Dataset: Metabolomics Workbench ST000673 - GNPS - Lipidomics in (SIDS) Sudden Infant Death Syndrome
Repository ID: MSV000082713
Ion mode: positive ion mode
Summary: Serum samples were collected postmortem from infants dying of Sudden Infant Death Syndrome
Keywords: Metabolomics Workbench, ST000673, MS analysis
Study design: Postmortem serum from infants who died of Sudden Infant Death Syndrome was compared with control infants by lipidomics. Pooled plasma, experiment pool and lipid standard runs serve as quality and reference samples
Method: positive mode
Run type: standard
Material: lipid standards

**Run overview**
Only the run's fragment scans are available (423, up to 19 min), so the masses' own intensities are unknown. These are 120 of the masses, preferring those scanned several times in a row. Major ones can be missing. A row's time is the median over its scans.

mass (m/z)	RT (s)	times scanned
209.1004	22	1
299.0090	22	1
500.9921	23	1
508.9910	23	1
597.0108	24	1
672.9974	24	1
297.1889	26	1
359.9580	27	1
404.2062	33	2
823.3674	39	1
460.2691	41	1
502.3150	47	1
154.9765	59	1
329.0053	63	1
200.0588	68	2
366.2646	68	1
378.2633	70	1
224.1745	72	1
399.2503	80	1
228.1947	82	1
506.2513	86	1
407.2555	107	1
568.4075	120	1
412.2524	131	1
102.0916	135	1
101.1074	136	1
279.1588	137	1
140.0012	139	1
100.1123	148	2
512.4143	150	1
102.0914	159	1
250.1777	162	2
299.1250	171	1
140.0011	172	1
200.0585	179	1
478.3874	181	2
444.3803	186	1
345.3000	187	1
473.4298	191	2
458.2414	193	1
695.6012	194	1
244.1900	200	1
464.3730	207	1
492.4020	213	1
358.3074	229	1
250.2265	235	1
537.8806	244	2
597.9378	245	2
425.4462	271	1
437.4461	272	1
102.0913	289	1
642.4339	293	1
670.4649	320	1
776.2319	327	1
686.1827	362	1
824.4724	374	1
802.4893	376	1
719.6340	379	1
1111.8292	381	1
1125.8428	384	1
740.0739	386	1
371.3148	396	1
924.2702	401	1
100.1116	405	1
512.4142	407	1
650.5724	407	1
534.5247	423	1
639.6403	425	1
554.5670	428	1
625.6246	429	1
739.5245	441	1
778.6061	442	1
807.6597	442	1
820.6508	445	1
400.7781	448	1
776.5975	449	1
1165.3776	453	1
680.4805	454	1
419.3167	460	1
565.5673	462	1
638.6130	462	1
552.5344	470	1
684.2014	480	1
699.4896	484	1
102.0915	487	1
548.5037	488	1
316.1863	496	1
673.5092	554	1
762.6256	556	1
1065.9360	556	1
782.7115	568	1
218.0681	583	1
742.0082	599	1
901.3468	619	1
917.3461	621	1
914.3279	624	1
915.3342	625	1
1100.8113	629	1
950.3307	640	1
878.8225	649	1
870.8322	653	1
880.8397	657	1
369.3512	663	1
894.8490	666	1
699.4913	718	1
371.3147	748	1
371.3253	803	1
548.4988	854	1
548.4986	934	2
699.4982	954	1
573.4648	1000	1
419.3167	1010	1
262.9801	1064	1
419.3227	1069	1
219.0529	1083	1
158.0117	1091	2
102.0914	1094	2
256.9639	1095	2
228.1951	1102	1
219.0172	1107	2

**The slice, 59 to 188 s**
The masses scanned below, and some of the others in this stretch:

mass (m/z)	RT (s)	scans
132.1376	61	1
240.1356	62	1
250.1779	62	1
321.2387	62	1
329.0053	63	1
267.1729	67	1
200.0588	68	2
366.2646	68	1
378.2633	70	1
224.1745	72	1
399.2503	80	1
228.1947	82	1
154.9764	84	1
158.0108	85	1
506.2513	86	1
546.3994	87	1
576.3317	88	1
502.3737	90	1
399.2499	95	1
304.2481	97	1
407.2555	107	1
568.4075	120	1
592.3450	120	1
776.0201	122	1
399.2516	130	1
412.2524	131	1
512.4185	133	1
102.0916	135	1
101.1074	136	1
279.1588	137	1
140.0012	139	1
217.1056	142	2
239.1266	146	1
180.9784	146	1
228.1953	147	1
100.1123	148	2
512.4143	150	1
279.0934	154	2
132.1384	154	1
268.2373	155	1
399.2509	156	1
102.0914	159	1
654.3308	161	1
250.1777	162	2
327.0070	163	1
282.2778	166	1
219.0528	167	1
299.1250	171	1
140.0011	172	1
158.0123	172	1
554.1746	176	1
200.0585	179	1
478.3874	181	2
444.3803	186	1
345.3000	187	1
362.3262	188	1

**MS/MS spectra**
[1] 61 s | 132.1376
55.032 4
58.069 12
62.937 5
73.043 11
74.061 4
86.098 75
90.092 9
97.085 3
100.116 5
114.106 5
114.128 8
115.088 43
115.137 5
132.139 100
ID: Best ion formula, uncertain: C7H18NO+. The call may need more than this one scan. Confidence 0.78.
Annotated peaks:
  132.139 precursor
  114.128 C7H16N+ (loss of H2O)
  90.092 C4H12NO+ (loss of C3H6)
  86.098 C5H12N+ (loss of C2H6O)

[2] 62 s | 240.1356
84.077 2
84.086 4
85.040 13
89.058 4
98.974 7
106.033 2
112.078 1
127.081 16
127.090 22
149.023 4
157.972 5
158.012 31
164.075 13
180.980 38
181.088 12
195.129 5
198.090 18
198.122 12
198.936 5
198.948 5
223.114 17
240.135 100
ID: Mass differences fit C3H6 to 198.090. By mass alone: 85.040 C3H5N2O+. Formula: undetermined. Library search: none.

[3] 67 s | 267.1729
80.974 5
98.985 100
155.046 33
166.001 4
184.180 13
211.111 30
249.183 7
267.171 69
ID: Best structure, with high confidence: Tributyl phosphate, CCCCOP(=O)(OCCCC)OCCCC (C12H27O4P, [M+H]+). Confidence 0.90. Class: Organic phosphoric acids and derivatives.
Structure candidates for C12H27O4P [M+H]+, most likely first:
  Tributyl phosphate, CCCCOP(=O)(OCCCC)OCCCC 0.90
  not listed 0.10
Annotated peaks:
  267.171 precursor
  211.111 C8H20O4P+ (loss of C4H8)
  155.046 C4H12O4P+
  98.985 H4O4P+
  80.974 H2O3P+

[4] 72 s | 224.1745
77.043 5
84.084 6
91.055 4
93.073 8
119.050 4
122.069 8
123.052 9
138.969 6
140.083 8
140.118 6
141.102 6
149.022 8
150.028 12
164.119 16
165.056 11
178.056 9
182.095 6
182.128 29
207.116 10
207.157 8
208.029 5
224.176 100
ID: Mass differences fit C3H6 to 182.128. Formula: undetermined. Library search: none.

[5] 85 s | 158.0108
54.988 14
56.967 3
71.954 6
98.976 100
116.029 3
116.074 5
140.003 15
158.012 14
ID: Probably not a sample metabolite as such: calcium adduct ion, CaC2H6N4O2+. Confidence 0.59.

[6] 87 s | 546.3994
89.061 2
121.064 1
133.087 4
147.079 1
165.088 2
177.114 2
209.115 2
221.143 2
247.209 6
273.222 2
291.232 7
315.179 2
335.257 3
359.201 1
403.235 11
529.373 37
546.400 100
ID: C29H56NO8+; most likely C29H52O8 as [M+NH4]+. No structure assigned. Confidence 0.99. Class: Benzene and substituted derivatives.
Structure candidates for C29H52O8 [M+NH4]+, most likely first:
  CCCCCCC(C)(C)c1ccc(OCCOCCOCCOCCOCCOCCOCCO)cc1 0.31
  CCCCCCCCCc1ccc(OCCOCCOCCOCCOCCOCCOCCO)cc1 0.15
  CCC(C)CCC(CC)c1ccc(OCCOCCOCCOCCOCCOCCOCCO)cc1 0.05
  CC(C)CCCCCCc1ccc(OCCOCCOCCOCCOCCOCCOCCO)cc1 0.04
  not listed 0.45
Annotated peaks:
  546.400 precursor
  529.373 C29H53O8+ (loss of NH3)
  403.235 C20H35O8+
  315.179 C16H27O6+
  291.232 C19H31O2+
  273.222 C19H29O+

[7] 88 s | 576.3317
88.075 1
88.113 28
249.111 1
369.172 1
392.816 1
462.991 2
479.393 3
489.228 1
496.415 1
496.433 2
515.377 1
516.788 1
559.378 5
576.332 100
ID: By mass alone: 88.113 C5H14N+. Formula candidates: C35H46NO6+, score 0.19. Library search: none.

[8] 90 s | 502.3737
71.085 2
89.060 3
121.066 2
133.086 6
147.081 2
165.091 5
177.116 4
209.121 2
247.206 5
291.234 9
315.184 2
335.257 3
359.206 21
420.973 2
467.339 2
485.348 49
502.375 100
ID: C27H52NO7+; most likely C27H48O7 as [M+NH4]+. No structure assigned. Confidence 0.90. Class: Benzene and substituted derivatives.
Structure candidates for C27H48O7 [M+NH4]+, most likely first:
  CCCCCCC(C)(C)c1ccc(OCCOCCOCCOCCOCCOCCO)cc1 0.13
  CCCCCCCCCc1ccc(OCCOCCOCCOCCOCCOCCO)cc1 0.12
  not listed 0.75
Annotated peaks:
  502.375 precursor
  485.348 C27H49O7+ (loss of NH3)
  467.339 C27H47O6+ (loss of H2O + NH3)
  359.206 C18H31O7+
  247.206 C17H27O+
  165.091 C10H13O2+
  147.081 C10H11O+

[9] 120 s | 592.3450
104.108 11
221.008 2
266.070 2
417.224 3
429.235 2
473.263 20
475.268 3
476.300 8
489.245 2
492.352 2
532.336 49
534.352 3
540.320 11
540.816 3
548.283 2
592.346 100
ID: Formula candidates: C30H51NNaO9+, score 0.09. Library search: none.

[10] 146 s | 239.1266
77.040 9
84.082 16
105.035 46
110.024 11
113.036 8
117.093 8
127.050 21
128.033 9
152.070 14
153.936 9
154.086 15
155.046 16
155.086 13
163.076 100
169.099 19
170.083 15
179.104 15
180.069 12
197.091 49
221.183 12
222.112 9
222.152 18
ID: Formula: undetermined. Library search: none.

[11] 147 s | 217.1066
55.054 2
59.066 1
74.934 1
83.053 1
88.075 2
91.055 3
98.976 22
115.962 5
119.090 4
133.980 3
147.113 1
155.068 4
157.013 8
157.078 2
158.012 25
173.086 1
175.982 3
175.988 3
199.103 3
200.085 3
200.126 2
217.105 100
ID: By mass alone: 91.055 C7H7+, 88.075 C4H10NO+, 55.054 C4H7+. Formula: undetermined. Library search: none.

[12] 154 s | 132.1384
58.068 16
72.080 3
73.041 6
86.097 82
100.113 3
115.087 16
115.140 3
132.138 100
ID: C7H18NO+; most likely C7H17NO as [M+H]+. No structure assigned. Confidence 0.92. Class: Organonitrogen compounds.
Annotated peaks:
  132.138 precursor
  86.097 C5H12N+ (loss of C2H6O)

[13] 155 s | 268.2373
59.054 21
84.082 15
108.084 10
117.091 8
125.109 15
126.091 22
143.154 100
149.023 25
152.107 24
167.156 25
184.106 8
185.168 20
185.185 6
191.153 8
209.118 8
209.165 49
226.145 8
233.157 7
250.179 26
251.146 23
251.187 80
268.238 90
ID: Mass differences fit C3H9N to 209.165. By mass alone: 143.154 C8H19N2+. Formula: undetermined. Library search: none.

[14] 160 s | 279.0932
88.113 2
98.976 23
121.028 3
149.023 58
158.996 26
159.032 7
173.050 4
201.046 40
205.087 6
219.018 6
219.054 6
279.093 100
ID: The ion is C18H16OP+.

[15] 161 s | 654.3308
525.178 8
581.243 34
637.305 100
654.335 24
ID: Best ion formula, uncertain: C33H54NO8P2+. Confidence 0.51.
Structure candidates for C33H50O8P2 [M+NH4]+, most likely first:
  CC(C)(C)c1ccc(OP2(=O)OCC3(CO2)COP(=O)(Oc2ccc(C(C)(C)C)cc2C(C)(C)C)OC3)c(C(C)(C)C)c1 0.36
  not listed 0.64
Annotated peaks:
  654.335 precursor
  637.305 C33H51O8P2+ (loss of NH3)
  581.243 C29H43O8P2+ (loss of C4H11N)
  525.178 C25H35O8P2+

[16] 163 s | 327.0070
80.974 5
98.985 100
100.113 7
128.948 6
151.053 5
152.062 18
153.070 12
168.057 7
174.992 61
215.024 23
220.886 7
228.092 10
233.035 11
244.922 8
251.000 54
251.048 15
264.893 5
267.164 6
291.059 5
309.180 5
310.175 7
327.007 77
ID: C9H19Cl3O4P+; most likely C9H18Cl3O4P as [M+H]+. No structure assigned.

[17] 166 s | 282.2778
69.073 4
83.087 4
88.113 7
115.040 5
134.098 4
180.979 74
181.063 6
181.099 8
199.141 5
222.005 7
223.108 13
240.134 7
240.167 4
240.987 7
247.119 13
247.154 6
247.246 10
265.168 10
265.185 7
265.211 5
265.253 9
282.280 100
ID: The ion is C18H36NO+. A better scan would help confirm this.

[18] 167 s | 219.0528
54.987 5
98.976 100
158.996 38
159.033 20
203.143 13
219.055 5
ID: Reads as metal adduct ion. Confidence 0.60.

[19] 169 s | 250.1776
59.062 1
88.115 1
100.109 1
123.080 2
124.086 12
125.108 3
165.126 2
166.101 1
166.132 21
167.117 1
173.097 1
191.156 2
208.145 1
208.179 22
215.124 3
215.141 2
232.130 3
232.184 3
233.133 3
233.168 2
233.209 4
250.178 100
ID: [M+Na]+ of C13H25NO2; a weak lead is 13-aminotridec-8-enoic acid, NCCCCC=CCCCCCCC(=O)O or something close to it. Confidence 0.62. Class: Fatty Acyls. This ion alone may not settle the call.
Annotated peaks:
  250.178 precursor
  165.126 C9H18NaO+ (loss of C4H7NO)
  123.080 C8H11O+

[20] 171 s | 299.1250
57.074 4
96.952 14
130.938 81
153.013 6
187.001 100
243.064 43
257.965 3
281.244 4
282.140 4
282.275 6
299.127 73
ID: C12H28O2PS2+; most likely C12H27O2PS2 as [M+H]+. No structure assigned. Confidence 0.94.
Structure candidates for C12H27O2PS2 [M+H]+, most likely first:
  1-bis(butylsulfanyl)phosphoryloxybutane, CCCCOP(=O)(SCCCC)SCCCC 0.08
  CC(C)COP(=O)(SCC(C)C)SCC(C)C 0.08
  2-bis(butan-2-ylsulfanyl)phosphoryloxybutane, CCC(C)OP(=O)(SC(C)CC)SC(C)CC 0.03
  not listed 0.81
Annotated peaks:
  299.127 precursor
  243.064 C8H20O2PS2+ (loss of C4H8)
  187.001 C4H12O2PS2+
  153.013 C4H10O2PS+
  130.938 H4O2PS2+

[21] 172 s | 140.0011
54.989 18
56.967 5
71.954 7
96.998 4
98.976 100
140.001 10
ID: Reads as inorganic or metal-containing ion. Confidence 0.80.

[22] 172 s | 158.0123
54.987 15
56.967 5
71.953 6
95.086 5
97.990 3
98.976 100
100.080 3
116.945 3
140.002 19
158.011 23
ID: Reads as inorganic or metal-containing ion. Confidence 0.80.

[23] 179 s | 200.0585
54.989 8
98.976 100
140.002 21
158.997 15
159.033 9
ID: Probably not a sample metabolite as such: calcium adduct ion, CaC7H14NO3+. Confidence 0.58.

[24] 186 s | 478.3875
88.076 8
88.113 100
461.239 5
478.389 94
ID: Best ion formula, uncertain: C29H52NO4+. A better scan would help confirm this.

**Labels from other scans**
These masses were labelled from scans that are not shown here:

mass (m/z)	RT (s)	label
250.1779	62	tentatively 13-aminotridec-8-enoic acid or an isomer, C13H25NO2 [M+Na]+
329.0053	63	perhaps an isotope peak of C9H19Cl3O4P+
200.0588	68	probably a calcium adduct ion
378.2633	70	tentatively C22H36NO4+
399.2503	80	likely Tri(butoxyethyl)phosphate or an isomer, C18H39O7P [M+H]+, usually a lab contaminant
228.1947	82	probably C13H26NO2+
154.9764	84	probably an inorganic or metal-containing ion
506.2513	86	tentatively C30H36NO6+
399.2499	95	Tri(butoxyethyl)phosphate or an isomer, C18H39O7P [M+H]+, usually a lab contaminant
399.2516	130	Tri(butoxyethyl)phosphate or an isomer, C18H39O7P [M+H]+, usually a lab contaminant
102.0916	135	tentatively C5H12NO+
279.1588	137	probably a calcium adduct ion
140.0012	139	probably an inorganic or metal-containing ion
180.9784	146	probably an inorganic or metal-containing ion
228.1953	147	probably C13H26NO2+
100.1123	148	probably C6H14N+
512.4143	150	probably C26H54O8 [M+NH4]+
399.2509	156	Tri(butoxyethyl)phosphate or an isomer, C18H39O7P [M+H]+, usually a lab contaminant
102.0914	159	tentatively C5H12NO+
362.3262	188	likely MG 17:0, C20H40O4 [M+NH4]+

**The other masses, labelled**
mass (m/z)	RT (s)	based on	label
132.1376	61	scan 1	tentatively C7H18NO+
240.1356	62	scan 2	not assigned
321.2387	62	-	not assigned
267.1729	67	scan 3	Tributyl phosphate, C12H27O4P [M+H]+, usually a lab contaminant
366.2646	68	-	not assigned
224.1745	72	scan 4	not assigned
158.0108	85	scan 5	probably a calcium adduct ion
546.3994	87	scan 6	probably C29H52O8 [M+NH4]+
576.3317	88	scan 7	not assigned
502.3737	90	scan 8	probably C27H48O7 [M+NH4]+
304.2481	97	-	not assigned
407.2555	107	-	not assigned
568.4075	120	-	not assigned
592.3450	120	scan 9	not assigned
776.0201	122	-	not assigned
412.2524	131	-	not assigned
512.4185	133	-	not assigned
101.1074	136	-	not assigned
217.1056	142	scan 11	not assigned
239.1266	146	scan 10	not assigned
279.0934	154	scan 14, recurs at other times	probably C18H16OP+ (perhaps background, or a peak's tail)
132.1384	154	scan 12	probably C7H17NO [M+H]+
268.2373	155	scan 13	not assigned
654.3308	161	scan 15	tentatively C33H54NO8P2+
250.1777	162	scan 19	tentatively 13-aminotridec-8-enoic acid or an isomer, C13H25NO2 [M+Na]+
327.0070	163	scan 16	probably C9H18Cl3O4P [M+H]+
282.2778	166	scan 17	probably C18H36NO+
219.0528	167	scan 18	probably a metal adduct ion
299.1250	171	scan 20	probably C12H27O2PS2 [M+H]+
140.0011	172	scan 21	probably an inorganic or metal-containing ion
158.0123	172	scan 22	probably an inorganic or metal-containing ion
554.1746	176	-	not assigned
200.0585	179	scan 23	probably a calcium adduct ion
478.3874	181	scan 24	tentatively C29H52NO4+
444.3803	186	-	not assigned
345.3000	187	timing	probably [M+H]+ of the molecule that gives 362.3262 (likely MG 17:0)

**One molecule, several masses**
- At 188 s, 2 masses probably come from one molecule, likely MG 17:0 (C20H40O4): 362.3262 [M+NH4]+ and 345.3000 [M+H]+.